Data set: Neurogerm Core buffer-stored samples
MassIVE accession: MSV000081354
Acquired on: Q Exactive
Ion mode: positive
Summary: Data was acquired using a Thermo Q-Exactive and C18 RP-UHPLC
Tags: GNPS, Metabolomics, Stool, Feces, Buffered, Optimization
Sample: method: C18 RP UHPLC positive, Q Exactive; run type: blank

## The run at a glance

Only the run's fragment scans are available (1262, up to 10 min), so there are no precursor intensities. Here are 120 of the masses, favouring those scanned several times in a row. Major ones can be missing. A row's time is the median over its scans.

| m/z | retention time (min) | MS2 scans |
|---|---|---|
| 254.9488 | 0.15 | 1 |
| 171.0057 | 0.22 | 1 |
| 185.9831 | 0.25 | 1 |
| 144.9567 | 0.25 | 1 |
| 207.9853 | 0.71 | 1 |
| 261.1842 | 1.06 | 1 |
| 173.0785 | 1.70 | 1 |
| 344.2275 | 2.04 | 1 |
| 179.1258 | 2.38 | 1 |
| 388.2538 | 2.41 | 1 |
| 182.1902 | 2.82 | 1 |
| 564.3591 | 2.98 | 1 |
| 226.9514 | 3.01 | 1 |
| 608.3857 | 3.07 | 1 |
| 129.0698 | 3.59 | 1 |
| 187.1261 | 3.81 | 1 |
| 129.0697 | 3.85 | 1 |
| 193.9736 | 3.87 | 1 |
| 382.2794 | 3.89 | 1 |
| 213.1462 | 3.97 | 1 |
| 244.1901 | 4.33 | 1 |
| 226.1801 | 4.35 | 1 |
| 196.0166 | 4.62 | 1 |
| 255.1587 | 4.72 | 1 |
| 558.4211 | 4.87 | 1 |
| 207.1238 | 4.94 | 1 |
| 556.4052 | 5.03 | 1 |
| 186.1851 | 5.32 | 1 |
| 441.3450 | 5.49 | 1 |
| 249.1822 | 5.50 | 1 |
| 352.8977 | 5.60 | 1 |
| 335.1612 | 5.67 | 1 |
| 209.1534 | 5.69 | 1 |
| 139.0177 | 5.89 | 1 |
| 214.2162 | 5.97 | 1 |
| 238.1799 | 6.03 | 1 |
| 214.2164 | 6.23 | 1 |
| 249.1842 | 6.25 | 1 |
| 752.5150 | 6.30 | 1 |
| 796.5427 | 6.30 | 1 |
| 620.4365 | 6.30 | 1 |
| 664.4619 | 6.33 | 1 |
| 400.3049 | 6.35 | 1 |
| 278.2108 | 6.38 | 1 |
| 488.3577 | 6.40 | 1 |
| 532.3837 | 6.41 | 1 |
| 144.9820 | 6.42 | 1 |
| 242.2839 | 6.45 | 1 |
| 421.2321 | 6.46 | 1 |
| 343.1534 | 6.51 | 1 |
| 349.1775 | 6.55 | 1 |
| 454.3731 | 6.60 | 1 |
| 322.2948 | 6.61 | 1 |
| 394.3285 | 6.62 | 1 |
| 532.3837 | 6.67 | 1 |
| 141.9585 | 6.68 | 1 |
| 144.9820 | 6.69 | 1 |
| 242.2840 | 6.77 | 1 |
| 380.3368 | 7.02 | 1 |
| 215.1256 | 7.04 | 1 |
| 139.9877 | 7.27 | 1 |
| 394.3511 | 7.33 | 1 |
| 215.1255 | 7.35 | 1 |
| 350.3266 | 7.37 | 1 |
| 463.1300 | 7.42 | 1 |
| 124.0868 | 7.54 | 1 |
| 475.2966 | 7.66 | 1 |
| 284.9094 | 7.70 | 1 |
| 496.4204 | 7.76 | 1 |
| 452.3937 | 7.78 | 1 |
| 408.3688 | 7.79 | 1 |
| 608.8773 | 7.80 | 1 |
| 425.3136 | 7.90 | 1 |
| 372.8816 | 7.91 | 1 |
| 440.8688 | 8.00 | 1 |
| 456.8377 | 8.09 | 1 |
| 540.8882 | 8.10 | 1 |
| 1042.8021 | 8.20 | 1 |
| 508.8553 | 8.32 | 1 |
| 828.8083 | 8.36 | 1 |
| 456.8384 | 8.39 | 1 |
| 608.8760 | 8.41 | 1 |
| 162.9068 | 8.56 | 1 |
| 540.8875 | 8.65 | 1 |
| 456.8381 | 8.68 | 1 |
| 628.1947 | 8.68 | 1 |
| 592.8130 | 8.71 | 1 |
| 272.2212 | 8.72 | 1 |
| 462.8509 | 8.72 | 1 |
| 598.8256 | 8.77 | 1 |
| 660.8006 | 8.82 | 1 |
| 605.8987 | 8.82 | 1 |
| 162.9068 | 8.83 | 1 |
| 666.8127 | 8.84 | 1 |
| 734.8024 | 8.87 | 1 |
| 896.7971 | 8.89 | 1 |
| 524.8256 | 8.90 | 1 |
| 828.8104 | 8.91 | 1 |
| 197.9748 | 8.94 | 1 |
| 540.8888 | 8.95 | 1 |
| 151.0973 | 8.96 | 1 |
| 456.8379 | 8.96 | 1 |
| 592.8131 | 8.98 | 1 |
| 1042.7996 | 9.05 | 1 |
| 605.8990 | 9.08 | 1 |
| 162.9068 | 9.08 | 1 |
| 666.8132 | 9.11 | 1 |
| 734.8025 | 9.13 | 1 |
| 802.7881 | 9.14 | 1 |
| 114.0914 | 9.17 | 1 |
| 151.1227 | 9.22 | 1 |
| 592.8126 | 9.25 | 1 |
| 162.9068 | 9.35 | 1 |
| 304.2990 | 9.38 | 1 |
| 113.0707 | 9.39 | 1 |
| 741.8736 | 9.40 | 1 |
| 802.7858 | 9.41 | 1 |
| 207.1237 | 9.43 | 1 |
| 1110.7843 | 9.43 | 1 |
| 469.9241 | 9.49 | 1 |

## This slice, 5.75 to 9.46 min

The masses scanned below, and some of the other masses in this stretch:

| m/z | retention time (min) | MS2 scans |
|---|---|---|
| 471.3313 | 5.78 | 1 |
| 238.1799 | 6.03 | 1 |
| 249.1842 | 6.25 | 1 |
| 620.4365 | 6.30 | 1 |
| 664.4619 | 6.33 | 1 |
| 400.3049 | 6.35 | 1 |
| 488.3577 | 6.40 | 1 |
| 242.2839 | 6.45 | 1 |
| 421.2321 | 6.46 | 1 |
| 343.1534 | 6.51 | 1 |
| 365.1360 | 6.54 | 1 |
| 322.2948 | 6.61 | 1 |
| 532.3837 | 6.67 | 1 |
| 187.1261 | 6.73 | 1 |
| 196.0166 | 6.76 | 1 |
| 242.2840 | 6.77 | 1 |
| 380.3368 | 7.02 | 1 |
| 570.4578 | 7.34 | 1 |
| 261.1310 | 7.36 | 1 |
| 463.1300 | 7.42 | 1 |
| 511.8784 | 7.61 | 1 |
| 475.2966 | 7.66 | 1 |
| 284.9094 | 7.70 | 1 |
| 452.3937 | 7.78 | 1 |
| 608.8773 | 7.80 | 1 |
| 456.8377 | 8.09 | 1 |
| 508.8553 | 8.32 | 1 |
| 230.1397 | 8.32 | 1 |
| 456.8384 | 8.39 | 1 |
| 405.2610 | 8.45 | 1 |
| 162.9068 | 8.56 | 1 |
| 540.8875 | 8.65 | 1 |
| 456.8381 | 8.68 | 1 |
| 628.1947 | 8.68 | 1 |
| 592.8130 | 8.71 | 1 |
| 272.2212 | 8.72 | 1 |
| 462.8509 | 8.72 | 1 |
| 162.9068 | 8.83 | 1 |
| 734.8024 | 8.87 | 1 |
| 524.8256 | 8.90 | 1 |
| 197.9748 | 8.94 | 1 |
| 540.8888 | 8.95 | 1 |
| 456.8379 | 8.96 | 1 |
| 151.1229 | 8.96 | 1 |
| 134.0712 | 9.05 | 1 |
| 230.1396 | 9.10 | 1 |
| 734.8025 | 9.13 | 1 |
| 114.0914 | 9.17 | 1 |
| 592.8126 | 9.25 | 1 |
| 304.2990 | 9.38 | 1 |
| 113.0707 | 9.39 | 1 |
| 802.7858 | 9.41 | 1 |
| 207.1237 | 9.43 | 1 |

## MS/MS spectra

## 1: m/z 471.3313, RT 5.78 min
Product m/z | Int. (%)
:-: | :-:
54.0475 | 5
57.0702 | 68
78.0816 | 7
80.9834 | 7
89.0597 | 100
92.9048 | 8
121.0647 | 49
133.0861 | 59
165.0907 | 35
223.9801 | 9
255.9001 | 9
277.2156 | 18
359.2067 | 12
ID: [M+H]+ of C26H46O7; best candidate, uncertain: CC(C)(C)CC(C)(C)c1ccc(OCCOCCOCCOCCOCCOCCO)cc1. Likely class: Benzene and substituted derivatives.
Structure candidates for C26H46O7 [M+H]+, most likely first:
  CC(C)(C)CC(C)(C)c1ccc(OCCOCCOCCOCCOCCOCCO)cc1, p=0.67
  something else, p=0.33
Peak formulas, by exact mass:
  359.2067 = C18H31O7+
  277.2156 = C18H29O2+
  165.0907 = C10H13O2+
  121.0647 = C8H9O+
  57.0702 = C4H9+

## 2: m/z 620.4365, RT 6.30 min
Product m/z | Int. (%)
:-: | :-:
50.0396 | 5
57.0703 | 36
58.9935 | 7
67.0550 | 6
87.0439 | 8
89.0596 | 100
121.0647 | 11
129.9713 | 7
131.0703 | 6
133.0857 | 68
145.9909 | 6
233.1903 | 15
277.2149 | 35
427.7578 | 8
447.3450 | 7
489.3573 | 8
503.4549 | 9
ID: [M+NH4]+ of C32H58O10; a weak lead is CCCCCCCCc1ccc(OCCOCCOCCOCCOCCOCCOCCOCCOCCO)cc1 or something close to it.
Peak formulas, by exact mass:
  489.3573 = C30H49O5+
  277.2149 = C18H29O2+
  233.1903 = C16H25O+
  133.0857 = C6H13O3+
  131.0703 = C6H11O3+
  121.0647 = C8H9O+
  89.0596 = C4H9O2+
  87.0439 = C4H7O2+
  67.0550 = C5H7+
  57.0703 = C4H9+

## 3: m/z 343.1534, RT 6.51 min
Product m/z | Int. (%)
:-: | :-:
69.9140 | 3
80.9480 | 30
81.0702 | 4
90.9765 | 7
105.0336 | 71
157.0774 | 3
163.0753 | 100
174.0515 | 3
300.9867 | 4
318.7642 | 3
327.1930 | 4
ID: [M+H]+ of C20H22O5; best candidate, uncertain: Di(propylene glycol) dibenzoate, CC(COCC(C)OC(=O)c1ccccc1)OC(=O)c1ccccc1. Likely class: Benzene and substituted derivatives.
Structure candidates for C20H22O5 [M+H]+, most likely first:
  Di(propylene glycol) dibenzoate, CC(COCC(C)OC(=O)c1ccccc1)OC(=O)c1ccccc1, p=0.58
  2-(2-benzoyloxypropoxy)propyl benzoate, CC(COC(=O)c1ccccc1)OCC(C)OC(=O)c1ccccc1, p=0.11
  3-(3-benzoyloxypropoxy)propyl benzoate, O=C(OCCCOCCCOC(=O)c1ccccc1)c1ccccc1, p=0.10
  2-(1-benzoyloxypropan-2-yloxy)propyl benzoate, CC(COC(=O)c1ccccc1)OC(C)COC(=O)c1ccccc1, p=0.09
  something else, p=0.12
Peak formulas, by exact mass:
  163.0753 = C10H11O2+
  105.0336 = C7H5O+

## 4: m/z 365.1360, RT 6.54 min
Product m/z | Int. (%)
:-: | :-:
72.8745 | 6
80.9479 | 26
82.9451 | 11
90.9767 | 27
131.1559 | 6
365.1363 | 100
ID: Comes out with scan 3, and the two masses fit one molecule, C20H22O5, as [M+H]+ there and [M+Na]+ here. That would make the ion C20H22NaO5+.

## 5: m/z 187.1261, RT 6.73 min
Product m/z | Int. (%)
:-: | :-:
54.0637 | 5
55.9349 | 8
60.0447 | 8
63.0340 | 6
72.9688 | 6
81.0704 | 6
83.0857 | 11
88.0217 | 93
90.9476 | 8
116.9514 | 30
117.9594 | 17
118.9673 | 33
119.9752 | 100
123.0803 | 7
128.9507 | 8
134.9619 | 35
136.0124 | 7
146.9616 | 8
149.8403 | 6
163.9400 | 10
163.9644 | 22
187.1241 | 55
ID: No confident formula. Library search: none.

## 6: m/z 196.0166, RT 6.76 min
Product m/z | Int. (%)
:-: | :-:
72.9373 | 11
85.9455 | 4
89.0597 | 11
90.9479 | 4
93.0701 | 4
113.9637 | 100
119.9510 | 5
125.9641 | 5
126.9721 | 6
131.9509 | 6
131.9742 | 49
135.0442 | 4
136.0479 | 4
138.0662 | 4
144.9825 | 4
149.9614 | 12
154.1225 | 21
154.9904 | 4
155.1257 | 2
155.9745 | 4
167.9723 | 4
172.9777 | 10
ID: Likely inorganic or metal-containing ion.

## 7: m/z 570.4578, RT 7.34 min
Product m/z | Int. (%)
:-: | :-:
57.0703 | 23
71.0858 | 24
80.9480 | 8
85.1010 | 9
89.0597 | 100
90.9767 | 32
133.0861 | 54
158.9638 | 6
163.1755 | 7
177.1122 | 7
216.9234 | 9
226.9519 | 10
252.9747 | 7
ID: [M+NH4]+ of C29H60O9; a weak lead is CCCCCCCCCCCCCOCCOCCOCCOCCOCCOCCOCCOCCO or something close to it. Likely class: Organooxygen compounds.
Peak formulas, by exact mass:
  177.1122 = C8H17O4+
  133.0861 = C6H13O3+
  89.0597 = C4H9O2+
  85.1010 = C6H13+
  71.0858 = C5H11+
  57.0703 = C4H9+

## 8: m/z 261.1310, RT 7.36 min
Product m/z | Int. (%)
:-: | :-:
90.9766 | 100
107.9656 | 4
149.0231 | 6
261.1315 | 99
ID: Best ion formula, uncertain: C10H22NaO6+. This ion alone may not settle the call.

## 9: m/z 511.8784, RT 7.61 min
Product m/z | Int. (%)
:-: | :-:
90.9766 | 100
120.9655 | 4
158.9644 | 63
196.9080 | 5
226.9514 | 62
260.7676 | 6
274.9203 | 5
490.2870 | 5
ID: Likely salt cluster ion: C6H9NO14Na5K2+.

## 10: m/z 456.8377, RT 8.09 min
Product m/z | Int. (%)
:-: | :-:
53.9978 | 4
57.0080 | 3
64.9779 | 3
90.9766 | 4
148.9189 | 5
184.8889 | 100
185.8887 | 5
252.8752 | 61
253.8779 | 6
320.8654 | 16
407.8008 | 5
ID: Likely inorganic or metal-containing ion.

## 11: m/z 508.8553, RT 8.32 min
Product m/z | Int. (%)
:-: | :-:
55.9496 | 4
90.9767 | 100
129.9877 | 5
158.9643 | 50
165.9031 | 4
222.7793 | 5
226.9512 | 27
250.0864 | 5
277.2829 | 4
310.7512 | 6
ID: Likely inorganic or metal-containing ion.

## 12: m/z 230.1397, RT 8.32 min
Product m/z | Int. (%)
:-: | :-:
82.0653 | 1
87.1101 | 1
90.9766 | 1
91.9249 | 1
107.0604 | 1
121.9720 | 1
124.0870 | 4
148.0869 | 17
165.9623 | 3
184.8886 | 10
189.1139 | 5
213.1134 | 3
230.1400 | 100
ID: The ion is C12H16N5+.
Peak formulas, by exact mass:
  230.1400 = C12H16N5+ precursor
  213.1134 = C12H13N4+ (loss of NH3)
  189.1139 = C10H13N4+ (loss of C2H3N)
  148.0869 = C8H10N3+ (loss of C4H6N2)
  124.0870 = C6H10N3+
  107.0604 = C6H7N2+
  82.0653 = C5H8N+

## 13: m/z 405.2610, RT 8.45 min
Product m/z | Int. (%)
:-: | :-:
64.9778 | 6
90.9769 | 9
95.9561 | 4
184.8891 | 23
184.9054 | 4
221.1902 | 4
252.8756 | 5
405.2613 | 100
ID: Best ion formula, uncertain: C22H38NaO5+. This ion alone may not settle the call.

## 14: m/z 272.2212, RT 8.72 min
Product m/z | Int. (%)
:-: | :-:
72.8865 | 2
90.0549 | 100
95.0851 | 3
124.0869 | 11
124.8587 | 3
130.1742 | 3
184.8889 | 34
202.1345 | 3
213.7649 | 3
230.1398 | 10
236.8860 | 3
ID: C15H29NO3, [M+H]+, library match (level 2). SMILES C(C)CCCCCCCCCC(=O)NC(C)C(=O)O Branching and double-bond position are not determined by this spectrum.
Peak formulas, by exact mass:
  95.0851 = C7H11+
  90.0549 = C3H8NO2+

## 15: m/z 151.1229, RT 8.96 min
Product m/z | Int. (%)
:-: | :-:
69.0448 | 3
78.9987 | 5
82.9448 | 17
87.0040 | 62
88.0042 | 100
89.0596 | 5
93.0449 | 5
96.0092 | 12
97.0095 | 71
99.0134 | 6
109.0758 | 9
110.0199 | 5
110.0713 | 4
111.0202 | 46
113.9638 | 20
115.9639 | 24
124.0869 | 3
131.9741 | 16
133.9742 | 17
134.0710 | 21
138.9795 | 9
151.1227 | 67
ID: No confident formula. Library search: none.

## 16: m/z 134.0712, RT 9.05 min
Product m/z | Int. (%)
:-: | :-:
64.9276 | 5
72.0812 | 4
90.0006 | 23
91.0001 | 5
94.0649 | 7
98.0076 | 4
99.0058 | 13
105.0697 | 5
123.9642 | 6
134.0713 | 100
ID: Best ion formula, uncertain: C7H8N3+. This spectrum alone may not be enough to confirm it.

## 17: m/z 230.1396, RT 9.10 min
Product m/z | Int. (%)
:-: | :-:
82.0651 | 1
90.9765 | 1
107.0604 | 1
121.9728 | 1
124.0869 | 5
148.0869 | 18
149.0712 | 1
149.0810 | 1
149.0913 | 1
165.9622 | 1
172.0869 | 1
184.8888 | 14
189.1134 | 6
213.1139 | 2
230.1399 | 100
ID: The ion is C12H16N5+.
Peak formulas, by exact mass:
  230.1399 = C12H16N5+ precursor
  213.1139 = C12H13N4+ (loss of NH3)
  189.1134 = C10H13N4+ (loss of C2H3N)
  172.0869 = C10H10N3+ (loss of C2H6N2)
  148.0869 = C8H10N3+ (loss of C4H6N2)
  124.0869 = C6H10N3+
  107.0604 = C6H7N2+
  82.0651 = C5H8N+

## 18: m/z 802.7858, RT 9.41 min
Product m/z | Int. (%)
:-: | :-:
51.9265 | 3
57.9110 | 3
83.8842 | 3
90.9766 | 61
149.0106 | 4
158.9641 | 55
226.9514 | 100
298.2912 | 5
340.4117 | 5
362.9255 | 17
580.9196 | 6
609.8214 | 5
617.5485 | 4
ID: Likely salt cluster ion: C9H13O20Cl2Na11K+.

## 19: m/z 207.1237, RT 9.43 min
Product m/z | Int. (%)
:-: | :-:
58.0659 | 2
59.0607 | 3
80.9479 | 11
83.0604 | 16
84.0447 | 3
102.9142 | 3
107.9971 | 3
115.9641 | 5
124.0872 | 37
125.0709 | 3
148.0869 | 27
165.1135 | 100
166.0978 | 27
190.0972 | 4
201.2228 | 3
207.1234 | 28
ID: The ion is C10H15N4O+.
Peak formulas, by exact mass:
  207.1234 = C10H15N4O+ precursor
  190.0972 = C10H12N3O+ (loss of NH3)
  166.0978 = C8H12N3O+ (loss of C2H3N)
  165.1135 = C8H13N4+ (loss of C2H2O)
  148.0869 = C8H10N3+ (loss of C2H5NO)
  124.0872 = C6H10N3+ (loss of C4H5NO)
  83.0604 = C4H7N2+

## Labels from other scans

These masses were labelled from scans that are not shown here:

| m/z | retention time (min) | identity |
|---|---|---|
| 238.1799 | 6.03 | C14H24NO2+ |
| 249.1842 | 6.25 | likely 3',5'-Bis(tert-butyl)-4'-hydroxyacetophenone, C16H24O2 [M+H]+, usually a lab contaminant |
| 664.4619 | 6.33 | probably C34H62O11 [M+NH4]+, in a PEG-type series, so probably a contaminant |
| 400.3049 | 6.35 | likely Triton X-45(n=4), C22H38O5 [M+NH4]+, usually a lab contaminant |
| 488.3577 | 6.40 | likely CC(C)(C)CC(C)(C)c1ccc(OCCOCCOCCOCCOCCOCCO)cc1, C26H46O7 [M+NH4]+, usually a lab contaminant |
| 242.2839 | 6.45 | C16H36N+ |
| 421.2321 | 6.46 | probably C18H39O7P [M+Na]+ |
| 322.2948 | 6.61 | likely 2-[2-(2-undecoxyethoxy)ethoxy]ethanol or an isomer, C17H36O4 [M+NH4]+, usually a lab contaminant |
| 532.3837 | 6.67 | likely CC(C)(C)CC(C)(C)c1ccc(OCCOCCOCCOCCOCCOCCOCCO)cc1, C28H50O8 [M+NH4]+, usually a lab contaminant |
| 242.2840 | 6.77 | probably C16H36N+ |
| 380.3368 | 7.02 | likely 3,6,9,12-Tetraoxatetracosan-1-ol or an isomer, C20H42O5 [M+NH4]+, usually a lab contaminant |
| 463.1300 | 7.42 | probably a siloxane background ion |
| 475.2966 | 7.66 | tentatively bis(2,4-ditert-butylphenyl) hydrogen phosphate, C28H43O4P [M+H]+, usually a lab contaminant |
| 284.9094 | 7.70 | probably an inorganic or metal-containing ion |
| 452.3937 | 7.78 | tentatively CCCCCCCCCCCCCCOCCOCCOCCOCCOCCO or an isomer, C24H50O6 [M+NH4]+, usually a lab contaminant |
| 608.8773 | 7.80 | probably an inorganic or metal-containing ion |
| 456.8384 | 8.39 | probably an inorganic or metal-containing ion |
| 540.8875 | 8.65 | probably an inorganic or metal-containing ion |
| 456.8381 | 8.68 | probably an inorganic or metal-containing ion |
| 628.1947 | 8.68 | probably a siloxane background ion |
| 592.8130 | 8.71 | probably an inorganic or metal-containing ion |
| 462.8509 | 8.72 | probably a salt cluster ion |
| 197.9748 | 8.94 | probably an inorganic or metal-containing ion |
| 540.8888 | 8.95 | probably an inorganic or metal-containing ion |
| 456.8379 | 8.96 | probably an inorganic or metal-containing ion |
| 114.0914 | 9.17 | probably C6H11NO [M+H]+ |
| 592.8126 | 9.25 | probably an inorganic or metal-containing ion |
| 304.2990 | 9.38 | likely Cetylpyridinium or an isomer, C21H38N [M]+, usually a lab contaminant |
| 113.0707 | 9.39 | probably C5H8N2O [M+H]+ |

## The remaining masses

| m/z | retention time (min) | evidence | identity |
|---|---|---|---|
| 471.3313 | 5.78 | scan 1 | tentatively CC(C)(C)CC(C)(C)c1ccc(OCCOCCOCCOCCOCCOCCO)cc1, C26H46O7 [M+H]+, usually a lab contaminant |
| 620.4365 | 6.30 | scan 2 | tentatively CCCCCCCCc1ccc(OCCOCCOCCOCCOCCOCCOCCOCCOCCO)cc1 or an isomer, C32H58O10 [M+NH4]+, usually a lab contaminant |
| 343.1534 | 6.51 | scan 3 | tentatively Di(propylene glycol) dibenzoate, C20H22O5 [M+H]+, usually a lab contaminant |
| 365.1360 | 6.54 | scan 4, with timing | probably [M+Na]+ of the molecule that gives 343.1534 (tentatively Di(propylene glycol) dibenzoate), usually a lab contaminant |
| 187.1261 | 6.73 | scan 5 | unlabelled |
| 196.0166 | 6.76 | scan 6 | probably an inorganic or metal-containing ion |
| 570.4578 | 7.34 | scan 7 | tentatively CCCCCCCCCCCCCOCCOCCOCCOCCOCCOCCOCCOCCO or an isomer, C29H60O9 [M+NH4]+, usually a lab contaminant |
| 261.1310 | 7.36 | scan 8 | tentatively C10H22NaO6+ |
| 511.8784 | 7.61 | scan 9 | probably a salt cluster ion |
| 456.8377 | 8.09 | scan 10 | probably an inorganic or metal-containing ion |
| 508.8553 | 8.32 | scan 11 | probably an inorganic or metal-containing ion |
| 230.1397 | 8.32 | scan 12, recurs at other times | C12H16N5+ (perhaps background, or a peak's tail) |
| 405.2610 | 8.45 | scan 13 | tentatively C22H38NaO5+ |
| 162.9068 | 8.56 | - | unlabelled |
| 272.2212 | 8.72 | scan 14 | putatively CCCCCCCCCCCC(=O)NC(C)C(=O)O or an isomer, C15H29NO3 [M+H]+ |
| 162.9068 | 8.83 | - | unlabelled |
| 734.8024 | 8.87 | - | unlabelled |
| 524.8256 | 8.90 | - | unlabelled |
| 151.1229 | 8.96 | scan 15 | unlabelled |
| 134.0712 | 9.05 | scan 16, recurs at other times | tentatively C7H8N3+ (perhaps background, or a peak's tail) |
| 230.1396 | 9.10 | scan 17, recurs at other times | C12H16N5+ (perhaps background, or a peak's tail) |
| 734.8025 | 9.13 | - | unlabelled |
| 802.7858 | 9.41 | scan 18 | probably a salt cluster ion |
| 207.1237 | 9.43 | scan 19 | C10H15N4O+ |

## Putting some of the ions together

- At 6.51 min, 2 masses probably come from one molecule, tentatively Di(propylene glycol) dibenzoate (C20H22O5), usually a lab contaminant: 343.1534 [M+H]+ and 365.1360 [M+Na]+.